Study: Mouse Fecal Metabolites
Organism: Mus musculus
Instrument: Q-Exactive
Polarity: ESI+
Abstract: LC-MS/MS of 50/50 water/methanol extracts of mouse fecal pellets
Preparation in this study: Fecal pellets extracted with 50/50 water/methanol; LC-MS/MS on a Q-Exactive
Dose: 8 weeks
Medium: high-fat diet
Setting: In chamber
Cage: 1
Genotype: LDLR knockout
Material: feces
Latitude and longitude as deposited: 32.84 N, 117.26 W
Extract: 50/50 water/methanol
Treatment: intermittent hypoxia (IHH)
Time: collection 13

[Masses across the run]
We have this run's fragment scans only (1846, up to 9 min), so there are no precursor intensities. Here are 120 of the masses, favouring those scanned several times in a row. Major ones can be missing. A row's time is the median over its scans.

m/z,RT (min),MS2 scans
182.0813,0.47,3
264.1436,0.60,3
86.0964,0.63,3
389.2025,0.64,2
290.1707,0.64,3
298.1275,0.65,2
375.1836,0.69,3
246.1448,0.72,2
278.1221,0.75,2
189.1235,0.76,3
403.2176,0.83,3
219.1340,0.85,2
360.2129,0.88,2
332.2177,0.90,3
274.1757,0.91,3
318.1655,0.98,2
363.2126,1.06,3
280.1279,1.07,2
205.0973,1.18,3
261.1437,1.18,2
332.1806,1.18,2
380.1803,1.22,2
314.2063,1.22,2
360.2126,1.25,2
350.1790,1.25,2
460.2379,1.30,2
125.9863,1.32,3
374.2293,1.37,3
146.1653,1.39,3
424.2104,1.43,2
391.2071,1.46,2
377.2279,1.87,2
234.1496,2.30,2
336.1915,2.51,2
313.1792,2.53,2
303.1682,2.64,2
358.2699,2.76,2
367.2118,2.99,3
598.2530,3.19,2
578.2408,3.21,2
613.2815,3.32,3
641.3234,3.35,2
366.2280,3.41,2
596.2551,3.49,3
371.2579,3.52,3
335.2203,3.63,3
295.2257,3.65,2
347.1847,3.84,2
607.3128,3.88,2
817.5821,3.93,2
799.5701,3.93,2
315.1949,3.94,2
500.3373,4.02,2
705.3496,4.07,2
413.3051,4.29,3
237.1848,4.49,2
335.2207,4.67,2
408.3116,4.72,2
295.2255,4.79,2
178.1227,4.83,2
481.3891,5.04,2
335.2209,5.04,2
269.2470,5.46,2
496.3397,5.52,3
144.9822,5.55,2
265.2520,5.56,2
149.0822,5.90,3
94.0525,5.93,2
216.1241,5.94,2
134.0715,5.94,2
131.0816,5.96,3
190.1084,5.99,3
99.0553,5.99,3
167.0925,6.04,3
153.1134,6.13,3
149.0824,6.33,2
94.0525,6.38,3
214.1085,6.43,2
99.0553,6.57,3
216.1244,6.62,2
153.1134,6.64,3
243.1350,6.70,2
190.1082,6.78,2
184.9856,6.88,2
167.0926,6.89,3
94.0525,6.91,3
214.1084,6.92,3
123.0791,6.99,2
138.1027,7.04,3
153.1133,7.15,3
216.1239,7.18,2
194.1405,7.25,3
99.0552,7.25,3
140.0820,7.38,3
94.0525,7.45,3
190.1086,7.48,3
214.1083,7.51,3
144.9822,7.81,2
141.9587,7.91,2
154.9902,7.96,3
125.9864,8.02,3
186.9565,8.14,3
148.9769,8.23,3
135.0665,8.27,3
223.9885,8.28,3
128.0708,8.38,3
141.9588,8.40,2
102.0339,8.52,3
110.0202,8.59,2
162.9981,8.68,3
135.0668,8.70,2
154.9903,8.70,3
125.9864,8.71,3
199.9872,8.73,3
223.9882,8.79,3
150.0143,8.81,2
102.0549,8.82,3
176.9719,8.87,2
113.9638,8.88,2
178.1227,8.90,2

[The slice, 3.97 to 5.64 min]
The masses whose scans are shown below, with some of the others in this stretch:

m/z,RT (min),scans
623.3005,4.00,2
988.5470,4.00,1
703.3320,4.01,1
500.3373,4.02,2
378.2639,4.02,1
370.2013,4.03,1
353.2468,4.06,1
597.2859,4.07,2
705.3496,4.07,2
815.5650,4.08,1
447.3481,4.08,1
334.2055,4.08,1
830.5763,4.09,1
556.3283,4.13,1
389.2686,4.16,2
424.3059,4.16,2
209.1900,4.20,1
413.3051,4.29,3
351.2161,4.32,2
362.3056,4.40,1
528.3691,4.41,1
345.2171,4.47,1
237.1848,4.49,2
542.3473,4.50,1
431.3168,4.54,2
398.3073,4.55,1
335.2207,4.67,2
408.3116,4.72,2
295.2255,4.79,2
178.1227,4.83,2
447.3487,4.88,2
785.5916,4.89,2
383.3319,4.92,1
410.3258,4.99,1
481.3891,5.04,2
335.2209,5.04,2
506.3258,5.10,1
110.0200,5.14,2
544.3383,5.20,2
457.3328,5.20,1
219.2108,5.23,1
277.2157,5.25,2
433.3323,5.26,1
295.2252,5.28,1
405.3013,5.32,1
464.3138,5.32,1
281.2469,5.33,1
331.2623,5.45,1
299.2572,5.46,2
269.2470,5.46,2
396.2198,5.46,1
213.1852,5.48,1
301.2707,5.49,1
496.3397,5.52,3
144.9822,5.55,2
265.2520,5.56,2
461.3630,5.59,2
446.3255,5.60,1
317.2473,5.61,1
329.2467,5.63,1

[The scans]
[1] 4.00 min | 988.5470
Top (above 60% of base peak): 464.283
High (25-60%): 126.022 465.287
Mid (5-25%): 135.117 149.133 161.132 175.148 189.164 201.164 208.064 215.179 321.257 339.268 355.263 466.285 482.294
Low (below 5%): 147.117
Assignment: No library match. Formula: undetermined. Low-mass fragments fit 161.132 C12H17+, 149.133 C11H17+, 135.117 C10H15+.

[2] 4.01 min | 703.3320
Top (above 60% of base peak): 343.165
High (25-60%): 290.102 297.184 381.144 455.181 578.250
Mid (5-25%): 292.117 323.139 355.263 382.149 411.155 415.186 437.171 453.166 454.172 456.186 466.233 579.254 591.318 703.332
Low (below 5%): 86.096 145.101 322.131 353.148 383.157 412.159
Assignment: Likely formula C38H46N4O9 ([M+H]+, ion C38H47N4O9+). Estimated probability 0.76.
Annotated peaks:
86.096 = C5H12N+
145.101 = C11H13+
290.102 = C15H16NO5+
292.117 = C15H18NO5+
297.184 = C20H25O2+
323.139 = C19H19N2O3+
343.165 = C19H23N2O4+
353.148 = C20H21N2O4+
355.263 = C24H35O2+
381.144 = C21H21N2O5+
383.157 = C16H23N4O7+
411.155 = C22H23N2O6+
415.186 = C22H27N2O6+
437.171 = C24H25N2O6+
453.166 = C24H25N2O7+
455.181 = C24H27N2O7+
466.233 = C26H32N3O5+
578.250 = C31H36N3O8+
591.318 = C33H43N4O6+
703.332 = C38H47N4O9+ (precursor)

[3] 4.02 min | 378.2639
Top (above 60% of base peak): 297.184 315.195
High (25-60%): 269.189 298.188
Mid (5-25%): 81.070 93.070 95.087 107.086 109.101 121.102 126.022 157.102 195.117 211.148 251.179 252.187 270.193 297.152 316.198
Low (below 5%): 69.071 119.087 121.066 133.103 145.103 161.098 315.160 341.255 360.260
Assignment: Likely formula C22H32O4 ([M+NH4]+, ion C22H36NO4+). Estimated probability 0.88.
Annotated peaks:
69.071 = C5H9+
81.070 = C6H9+
93.070 = C7H9+
95.087 = C7H11+
107.086 = C8H11+
109.101 = C8H13+
121.102 = C9H13+
157.102 = C12H13+
195.117 = C15H15+
251.179 = C19H23+
269.189 = C19H25O+
297.184 = C20H25O2+
315.195 = C20H27O3+

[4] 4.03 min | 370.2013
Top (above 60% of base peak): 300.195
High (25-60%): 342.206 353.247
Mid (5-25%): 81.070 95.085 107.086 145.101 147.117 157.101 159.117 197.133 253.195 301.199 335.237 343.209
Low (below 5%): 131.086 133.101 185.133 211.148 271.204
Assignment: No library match. Tentative formulas, best first: C22H28NO4+ 0.33. Precursor loses CO to 342.206. Low-mass fragments fit 159.117 C12H15+, 157.101 C12H13+, 147.117 C11H15+, 145.101 C11H13+, 107.086 C8H11+, 95.085 C7H11+, 81.070 C6H9+.

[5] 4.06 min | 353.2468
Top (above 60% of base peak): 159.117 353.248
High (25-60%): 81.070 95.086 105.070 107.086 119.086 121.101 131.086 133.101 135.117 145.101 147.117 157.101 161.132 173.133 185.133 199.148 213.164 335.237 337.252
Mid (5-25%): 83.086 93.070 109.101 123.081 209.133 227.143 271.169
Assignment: Composition C24H33O2+; not identified further. This scan alone may not settle the call. Estimated probability 0.98.
Annotated peaks:
81.070 = C6H9+
83.086 = C6H11+
93.070 = C7H9+
95.086 = C7H11+
105.070 = C8H9+
107.086 = C8H11+
109.101 = C8H13+
119.086 = C9H11+
121.101 = C9H13+
123.081 = C8H11O+
131.086 = C10H11+
133.101 = C10H13+
135.117 = C10H15+
145.101 = C11H13+
147.117 = C11H15+
157.101 = C12H13+
159.117 = C12H15+
161.132 = C12H17+
173.133 = C13H17+
185.133 = C14H17+
199.148 = C15H19+
209.133 = C16H17+
213.164 = C16H21+
227.143 = C16H19O+
271.169 = C18H23O2+ (loss of C6H10)
335.237 = C24H31O+ (loss of H2O)
353.248 = C24H33O2+ (precursor)

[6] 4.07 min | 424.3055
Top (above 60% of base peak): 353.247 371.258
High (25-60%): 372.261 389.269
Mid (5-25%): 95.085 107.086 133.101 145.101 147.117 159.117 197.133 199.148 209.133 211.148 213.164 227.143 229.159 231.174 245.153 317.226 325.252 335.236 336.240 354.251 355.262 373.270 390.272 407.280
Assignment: Likely 3-alpha-7-beta-12-keto, CC(CCC(=O)O)C1CCC2C3C(O)CC4CC(O)CCC4(C)C3CC(=O)C12C or a close isomer (C24H38O5, [M+NH4]+). Estimated probability 0.84. Likely class: Steroids and steroid derivatives.
Annotated peaks:
95.085 = C7H11+
107.086 = C8H11+
133.101 = C10H13+
145.101 = C11H13+
147.117 = C11H15+
159.117 = C12H15+
197.133 = C15H17+
199.148 = C15H19+
209.133 = C16H17+
211.148 = C16H19+
213.164 = C16H21+
227.143 = C16H19O+
229.159 = C16H21O+
231.174 = C16H23O+
325.252 = C23H33O+
335.236 = C24H31O+
353.247 = C24H33O2+
371.258 = C24H35O3+ (loss of 2 H2O + NH3)
389.269 = C24H37O4+ (loss of H2O + NH3)
407.280 = C24H39O5+ (loss of NH3)
Ranked candidates for C24H38O5 [M+NH4]+:
3-alpha-7-beta-12-keto, CC(CCC(=O)O)C1CCC2C3C(O)CC4CC(O)CCC4(C)C3CC(=O)C12C: 46%
CC(CCC(=O)O)C1CCC2C3C(=O)C(O)C4CC(O)CCC4(C)C3CCC12C: 5%
3alpha,12beta-Dihydroxy-11-oxo-5beta-cholan-24-oic Acid, CC(CCC(=O)O)C1CCC2C3CCC4CC(O)CCC4(C)C3C(=O)C(O)C12C: 4%
CC(CCC(=O)O)C1CCC2C3OC(=O)CC4CC(O)CCC4(C)C3CCC12C: 3%
CC(CCC(=O)O)C1CC(=O)C2C3CCC4CC(O)CCC4(C)C3CC(O)C12C: 3%
something else: 39%

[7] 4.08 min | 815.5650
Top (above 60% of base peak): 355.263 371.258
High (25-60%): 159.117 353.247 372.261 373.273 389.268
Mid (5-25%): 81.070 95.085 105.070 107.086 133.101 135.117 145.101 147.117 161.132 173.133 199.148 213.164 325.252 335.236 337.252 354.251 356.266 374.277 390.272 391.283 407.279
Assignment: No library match. Formula: undetermined. Low-mass fragments fit 173.133 C13H17+, 161.132 C12H17+, 159.117 C12H15+, 147.117 C11H15+, 145.101 C11H13+, 135.117 C10H15+, 133.101 C10H13+, 107.086 C8H11+, 105.070 C8H9+, 95.085 C7H11+, 81.070 C6H9+.

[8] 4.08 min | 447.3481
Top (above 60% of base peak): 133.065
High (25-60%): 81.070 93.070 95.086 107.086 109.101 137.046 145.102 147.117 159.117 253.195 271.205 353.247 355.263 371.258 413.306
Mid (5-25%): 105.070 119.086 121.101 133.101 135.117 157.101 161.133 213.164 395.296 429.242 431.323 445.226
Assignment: Tentative composition C28H47O4+. This scan alone may not settle the call. Estimated probability 0.72.
Annotated peaks:
81.070 = C6H9+
93.070 = C7H9+
95.086 = C7H11+
105.070 = C8H9+
107.086 = C8H11+
109.101 = C8H13+
119.086 = C9H11+
121.101 = C9H13+
133.065 = C9H9O+
133.101 = C10H13+
135.117 = C10H15+
145.102 = C11H13+
147.117 = C11H15+
157.101 = C12H13+
159.117 = C12H15+
161.133 = C12H17+
213.164 = C16H21+
271.205 = C19H27O+
395.296 = C27H39O2+
413.306 = C27H41O3+

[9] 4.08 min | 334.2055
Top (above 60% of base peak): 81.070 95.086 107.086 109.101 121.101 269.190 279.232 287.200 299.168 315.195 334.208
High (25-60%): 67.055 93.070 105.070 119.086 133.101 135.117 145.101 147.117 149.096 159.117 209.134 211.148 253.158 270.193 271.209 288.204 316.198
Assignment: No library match. Formula: undetermined. Precursor loses H2O + NH3 to 299.168. Low-mass fragments fit 159.117 C12H15+, 147.117 C11H15+, 145.101 C11H13+, 135.117 C10H15+, 133.101 C10H13+, 121.101 C9H13+, 119.086 C9H11+, 109.101 C8H13+, 107.086 C8H11+, 105.070 C8H9+, 95.086 C7H11+, 93.070 C7H9+, 81.070 C6H9+, 67.055 C5H7+.

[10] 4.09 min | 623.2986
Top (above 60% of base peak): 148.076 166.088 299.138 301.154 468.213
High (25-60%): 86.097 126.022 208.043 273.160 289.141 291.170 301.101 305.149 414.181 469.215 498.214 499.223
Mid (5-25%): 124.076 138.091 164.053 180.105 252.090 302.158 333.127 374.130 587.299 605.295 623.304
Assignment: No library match. Formula: undetermined. Low-mass fragments fit 86.097 C5H12N+. Possible markers: 86.097 (leucine or isoleucine immonium).

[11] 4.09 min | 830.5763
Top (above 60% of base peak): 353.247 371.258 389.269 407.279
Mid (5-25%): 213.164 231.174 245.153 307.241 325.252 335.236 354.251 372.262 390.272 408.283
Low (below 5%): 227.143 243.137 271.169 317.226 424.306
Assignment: Elutes with scan 6, and the two masses fit one molecule, C24H38O5, as [M+NH4]+ there and [2M+NH4]+ here. Without that clue: Likely 3-Dehydrocholic acid, CC(CCC(=O)O)C1CCC2C3C(O)CC4CC(=O)CCC4(C)C3CC(O)C12C or a close isomer (C24H38O5, [2M+NH4]+). Estimated probability 0.77. Likely class: Steroids and steroid derivatives. Another ion of the same compound would help confirm this.
Annotated peaks:
213.164 = C16H21+
227.143 = C16H19O+
231.174 = C16H23O+
243.137 = C16H19O2+
245.153 = C16H21O2+
271.169 = C18H23O2+
307.241 = C23H31+
317.226 = C24H29+
325.252 = C23H33O+
335.236 = C24H31O+
353.247 = C24H33O2+
371.258 = C24H35O3+
389.269 = C24H37O4+
407.279 = C24H39O5+
424.306 = C24H42NO5+

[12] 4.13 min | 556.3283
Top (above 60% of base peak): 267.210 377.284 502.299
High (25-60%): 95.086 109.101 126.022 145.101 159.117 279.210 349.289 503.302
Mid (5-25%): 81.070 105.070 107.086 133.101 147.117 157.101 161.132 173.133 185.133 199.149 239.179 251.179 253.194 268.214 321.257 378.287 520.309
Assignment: Likely formula C29H49NO7S ([M+H]+, ion C29H50NO7S+). Estimated probability 0.86.
Annotated peaks:
81.070 = C6H9+
95.086 = C7H11+
105.070 = C8H9+
107.086 = C8H11+
109.101 = C8H13+
126.022 = C2H8NO3S+
133.101 = C10H13+
145.101 = C11H13+
147.117 = C11H15+
157.101 = C12H13+
159.117 = C12H15+
161.132 = C12H17+
173.133 = C13H17+
185.133 = C14H17+
199.149 = C15H19+
239.179 = C18H23+
251.179 = C19H23+
253.194 = C19H25+
267.210 = C20H27+
279.210 = C21H27+
349.289 = C26H37+
377.284 = C27H37O+
502.299 = C29H44NO4S+ (loss of 3 H2O)
520.309 = C29H46NO5S+ (loss of 2 H2O)

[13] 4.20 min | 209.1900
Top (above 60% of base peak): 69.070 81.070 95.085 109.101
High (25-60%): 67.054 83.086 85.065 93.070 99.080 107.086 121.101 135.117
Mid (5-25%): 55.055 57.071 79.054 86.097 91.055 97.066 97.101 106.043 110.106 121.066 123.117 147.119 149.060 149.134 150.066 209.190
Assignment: Precursor ion composition C14H25O+; no structure assigned.
Annotated peaks:
55.055 = C4H7+
57.071 = C4H9+
67.054 = C5H7+
69.070 = C5H9+
79.054 = C6H7+
81.070 = C6H9+
83.086 = C6H11+
85.065 = C5H9O+
91.055 = C7H7+
93.070 = C7H9+
95.085 = C7H11+
97.066 = C6H9O+
97.101 = C7H13+
99.080 = C6H11O+
107.086 = C8H11+
109.101 = C8H13+
121.101 = C9H13+ (loss of C5H12O)
123.117 = C9H15+ (loss of C5H10O)
135.117 = C10H15+ (loss of C4H10O)
209.190 = C14H25O+ (precursor)

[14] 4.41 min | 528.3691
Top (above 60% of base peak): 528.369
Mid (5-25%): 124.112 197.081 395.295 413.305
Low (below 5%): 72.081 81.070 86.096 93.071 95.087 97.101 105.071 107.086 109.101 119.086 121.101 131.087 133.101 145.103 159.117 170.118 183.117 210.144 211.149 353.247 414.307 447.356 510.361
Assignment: Level 4: C32H50NO5+.
Annotated peaks:
72.081 = C4H10N+
81.070 = C6H9+
86.096 = C5H12N+
93.071 = C7H9+
95.087 = C7H11+
97.101 = C7H13+
107.086 = C8H11+
109.101 = C8H13+
119.086 = C9H11+
121.101 = C9H13+
124.112 = C8H14N+
133.101 = C10H13+
159.117 = C12H15+
170.118 = C9H16NO2+
183.117 = C14H15+
197.081 = C10H13O4+
211.149 = C16H19+
353.247 = C24H33O2+
395.295 = C27H39O2+
413.305 = C27H41O3+
510.361 = C32H48NO4+ (loss of H2O)
528.369 = C32H50NO5+ (precursor)

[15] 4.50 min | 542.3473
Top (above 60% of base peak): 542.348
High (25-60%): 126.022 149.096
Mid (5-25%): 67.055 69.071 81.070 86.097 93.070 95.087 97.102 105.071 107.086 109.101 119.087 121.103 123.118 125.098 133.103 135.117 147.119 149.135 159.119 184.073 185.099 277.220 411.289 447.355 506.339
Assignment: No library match. Formula: undetermined. Low-mass fragments fit 135.117 C10H15+, 109.101 C8H13+, 107.086 C8H11+, 105.071 C8H9+, 95.087 C7H11+, 93.070 C7H9+, 86.097 C5H12N+, 81.070 C6H9+, 69.071 C5H9+, 67.055 C5H7+.

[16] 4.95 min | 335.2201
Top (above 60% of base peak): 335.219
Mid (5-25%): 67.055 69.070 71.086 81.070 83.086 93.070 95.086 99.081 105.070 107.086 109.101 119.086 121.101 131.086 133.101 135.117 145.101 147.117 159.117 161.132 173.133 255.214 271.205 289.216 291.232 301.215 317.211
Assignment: Level 3: related to the [M+H-2H2O]+ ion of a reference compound, CC1CCC2(CO)C(C(=O)O)=CCCC2C1(C)CCC(CO)CCO, with +O (+15.9949 Da). That gives C20H31O4+. The formula is firmer than the structure.
Annotated peaks:
67.055 = C5H7+
69.070 = C5H9+
81.070 = C6H9+
93.070 = C7H9+
95.086 = C7H11+
105.070 = C8H9+
107.086 = C8H11+
109.101 = C8H13+
119.086 = C9H11+
121.101 = C9H13+
131.086 = C10H11+
133.101 = C10H13+
135.117 = C10H15+
145.101 = C11H13+
147.117 = C11H15+
159.117 = C12H15+
161.132 = C12H17+
173.133 = C13H17+
271.205 = C19H27O+ (loss of CH2O2 + H2O)
289.216 = C19H29O2+ (loss of CH2O2)
317.211 = C20H29O3+ (loss of H2O)
335.219 = C20H31O4+ (precursor)

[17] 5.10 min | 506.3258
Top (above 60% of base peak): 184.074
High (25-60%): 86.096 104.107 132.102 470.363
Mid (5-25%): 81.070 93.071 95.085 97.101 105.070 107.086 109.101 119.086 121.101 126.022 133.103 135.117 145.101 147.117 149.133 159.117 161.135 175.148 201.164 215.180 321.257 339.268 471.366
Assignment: lysophosphatidylcholine; LPC 17:2; C25H48NO7P; [M+H]+.
Annotated peaks:
81.070 = C6H9+
86.096 = C5H12N+
93.071 = C7H9+
95.085 = C7H11+
97.101 = C7H13+
104.107 = C5H14NO+
105.070 = C8H9+
107.086 = C8H11+
109.101 = C8H13+
119.086 = C9H11+
121.101 = C9H13+
132.102 = C6H14NO2+
135.117 = C10H15+
145.101 = C11H13+
147.117 = C11H15+
149.133 = C11H17+
159.117 = C12H15+
175.148 = C13H19+
184.074 = C5H15NO4P+
201.164 = C15H21+
215.180 = C16H23+
339.268 = C24H35O+

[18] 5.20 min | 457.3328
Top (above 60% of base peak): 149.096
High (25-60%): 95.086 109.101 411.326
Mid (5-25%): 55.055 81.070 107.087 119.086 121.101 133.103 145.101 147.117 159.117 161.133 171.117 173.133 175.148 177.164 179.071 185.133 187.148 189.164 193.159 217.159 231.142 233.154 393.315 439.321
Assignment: Level 3: related to the [M+H-H2O]+ ion of Maslinic acid, CC1(C)CCC2(C(=O)O)CCC3(C)C(=CCC4C5(C)CC(O)C(O)C(C)(C)C5CCC43C)C2C1, with +O -CH2 (+1.9793 Da). Ion formula C29H45O4+. Treat the relationship as a lead only.
Annotated peaks:
81.070 = C6H9+
95.086 = C7H11+
109.101 = C8H13+
119.086 = C9H11+
121.101 = C9H13+
145.101 = C11H13+
147.117 = C11H15+
149.096 = C10H13O+
159.117 = C12H15+
161.133 = C12H17+
171.117 = C13H15+
173.133 = C13H17+
175.148 = C13H19+
185.133 = C14H17+
187.148 = C14H19+
189.164 = C14H21+
193.159 = C13H21O+
217.159 = C15H21O+
393.315 = C28H41O+ (loss of CH2O2 + H2O)
411.326 = C28H43O2+ (loss of CH2O2)
439.321 = C29H43O3+ (loss of H2O)

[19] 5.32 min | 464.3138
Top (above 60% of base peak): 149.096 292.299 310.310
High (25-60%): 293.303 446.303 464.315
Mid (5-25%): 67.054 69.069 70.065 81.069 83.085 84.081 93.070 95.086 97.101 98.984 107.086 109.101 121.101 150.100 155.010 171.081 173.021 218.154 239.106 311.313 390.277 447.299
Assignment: Composition C25H47KNO4+; not identified further. Another ion of the same compound would help confirm this. Estimated probability 0.95.
Annotated peaks:
67.054 = C5H7+
69.069 = C5H9+
70.065 = C4H8N+
81.069 = C6H9+
83.085 = C6H11+
84.081 = C5H10N+
93.070 = C7H9+
95.086 = C7H11+
97.101 = C7H13+
98.984 = C2H4KO2+
107.086 = C8H11+
109.101 = C8H13+
121.101 = C9H13+
149.096 = C10H13O+
155.010 = C5H8KO3+
171.081 = C12H11O+
173.021 = C5H10KO4+
218.154 = C14H20NO+
292.299 = C20H38N+
310.310 = C20H40NO+
390.277 = C22H41KNO2+ (loss of C3H6O2)
446.303 = C25H45KNO3+ (loss of H2O)
464.315 = C25H47KNO4+ (precursor)

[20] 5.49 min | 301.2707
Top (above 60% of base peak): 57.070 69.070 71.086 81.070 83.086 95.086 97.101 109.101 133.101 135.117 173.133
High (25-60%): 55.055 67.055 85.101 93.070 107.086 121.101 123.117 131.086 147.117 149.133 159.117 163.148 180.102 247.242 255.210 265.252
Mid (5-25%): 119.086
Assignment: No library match. Formula: undetermined. Low-mass fragments fit 97.101 C7H13+, 95.086 C7H11+, 93.070 C7H9+, 85.101 C6H13+, 83.086 C6H11+, 81.070 C6H9+, 71.086 C5H11+, 69.070 C5H9+, 67.055 C5H7+, 57.070 C4H9+, 55.055 C4H7+.

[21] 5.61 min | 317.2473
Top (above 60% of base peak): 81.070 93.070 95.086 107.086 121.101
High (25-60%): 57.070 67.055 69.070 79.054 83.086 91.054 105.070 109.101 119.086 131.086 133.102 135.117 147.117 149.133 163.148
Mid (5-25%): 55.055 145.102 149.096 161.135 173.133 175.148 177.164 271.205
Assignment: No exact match. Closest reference: FA 18:4 ethyl ester ([M+H]+ 305.2475), shifted by +12.0000 (+C). Ion C21H33O2+, neutral C21H32O2. The formula is firmer than the structure.
Annotated peaks:
55.055 = C4H7+
57.070 = C4H9+
67.055 = C5H7+
69.070 = C5H9+
79.054 = C6H7+
81.070 = C6H9+
83.086 = C6H11+
91.054 = C7H7+
93.070 = C7H9+
95.086 = C7H11+
105.070 = C8H9+
107.086 = C8H11+
109.101 = C8H13+
119.086 = C9H11+
121.101 = C9H13+
131.086 = C10H11+
133.102 = C10H13+
135.117 = C10H15+
145.102 = C11H13+
147.117 = C11H15+
149.096 = C10H13O+
149.133 = C11H17+
163.148 = C12H19+
173.133 = C13H17+
175.148 = C13H19+
271.205 = C19H27O+ (loss of C2H6O)

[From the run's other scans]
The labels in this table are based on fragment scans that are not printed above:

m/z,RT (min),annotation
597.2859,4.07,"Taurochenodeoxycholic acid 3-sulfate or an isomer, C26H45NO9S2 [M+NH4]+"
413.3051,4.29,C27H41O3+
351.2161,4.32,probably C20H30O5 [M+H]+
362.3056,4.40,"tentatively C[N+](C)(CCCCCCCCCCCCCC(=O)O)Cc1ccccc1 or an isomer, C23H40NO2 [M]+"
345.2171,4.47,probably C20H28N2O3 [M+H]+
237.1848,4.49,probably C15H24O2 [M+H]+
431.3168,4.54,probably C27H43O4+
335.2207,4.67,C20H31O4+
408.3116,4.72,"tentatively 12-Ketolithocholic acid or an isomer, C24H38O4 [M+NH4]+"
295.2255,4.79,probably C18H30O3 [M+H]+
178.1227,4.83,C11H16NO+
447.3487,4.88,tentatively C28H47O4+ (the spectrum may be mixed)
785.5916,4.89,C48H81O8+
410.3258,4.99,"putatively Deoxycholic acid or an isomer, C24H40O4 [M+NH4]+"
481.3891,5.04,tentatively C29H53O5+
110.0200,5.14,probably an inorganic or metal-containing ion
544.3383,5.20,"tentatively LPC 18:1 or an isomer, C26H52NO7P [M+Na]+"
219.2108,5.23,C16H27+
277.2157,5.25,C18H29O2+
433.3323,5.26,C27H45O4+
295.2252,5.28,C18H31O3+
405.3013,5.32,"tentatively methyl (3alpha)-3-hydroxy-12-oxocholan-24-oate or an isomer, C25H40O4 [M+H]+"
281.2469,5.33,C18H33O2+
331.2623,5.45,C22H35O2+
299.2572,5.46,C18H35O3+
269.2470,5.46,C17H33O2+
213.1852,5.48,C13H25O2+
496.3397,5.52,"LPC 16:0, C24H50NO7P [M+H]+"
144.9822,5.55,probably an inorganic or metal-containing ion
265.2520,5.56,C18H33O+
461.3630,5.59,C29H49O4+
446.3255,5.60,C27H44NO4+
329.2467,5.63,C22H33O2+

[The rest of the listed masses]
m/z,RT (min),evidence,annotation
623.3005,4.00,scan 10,unlabelled
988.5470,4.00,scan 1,unlabelled
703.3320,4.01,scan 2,probably C38H46N4O9 [M+H]+
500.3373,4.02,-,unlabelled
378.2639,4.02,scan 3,probably C22H32O4 [M+NH4]+
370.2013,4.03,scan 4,unlabelled
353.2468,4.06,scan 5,probably C24H33O2+
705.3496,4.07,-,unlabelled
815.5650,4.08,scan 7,unlabelled
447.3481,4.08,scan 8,tentatively C28H47O4+
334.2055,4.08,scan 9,unlabelled
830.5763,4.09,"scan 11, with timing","likely 3-Dehydrocholic acid or an isomer, C24H38O5 [2M+NH4]+, though it may just be [2M+NH4]+ of the molecule that gives 424.3059 (likely 3-alpha-7-beta-12-keto or an isomer)"
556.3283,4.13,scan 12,probably C29H49NO7S [M+H]+
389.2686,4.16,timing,probably [M+H-H2O]+ of the molecule that gives 424.3059 (likely 3-alpha-7-beta-12-keto or an isomer)
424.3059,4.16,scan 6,"likely 3-alpha-7-beta-12-keto or an isomer, C24H38O5 [M+NH4]+"
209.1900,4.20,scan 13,C14H25O+
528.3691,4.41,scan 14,C32H50NO5+
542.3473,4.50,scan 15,unlabelled
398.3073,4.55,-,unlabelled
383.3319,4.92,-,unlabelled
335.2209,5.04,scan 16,C20H31O4+
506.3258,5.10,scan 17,"LPC 17:2, C25H48NO7P [M+H]+"
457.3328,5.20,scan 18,C29H45O4+
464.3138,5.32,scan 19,probably C25H47KNO4+
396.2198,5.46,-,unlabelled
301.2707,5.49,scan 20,unlabelled
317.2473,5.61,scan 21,probably C21H32O2 [M+H]+

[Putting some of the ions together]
- At 4.16 min, 2 masses probably come from one molecule, likely 3-alpha-7-beta-12-keto or an isomer (C24H38O5): 424.3059 [M+NH4]+ and 389.2686 [M+H-H2O]+.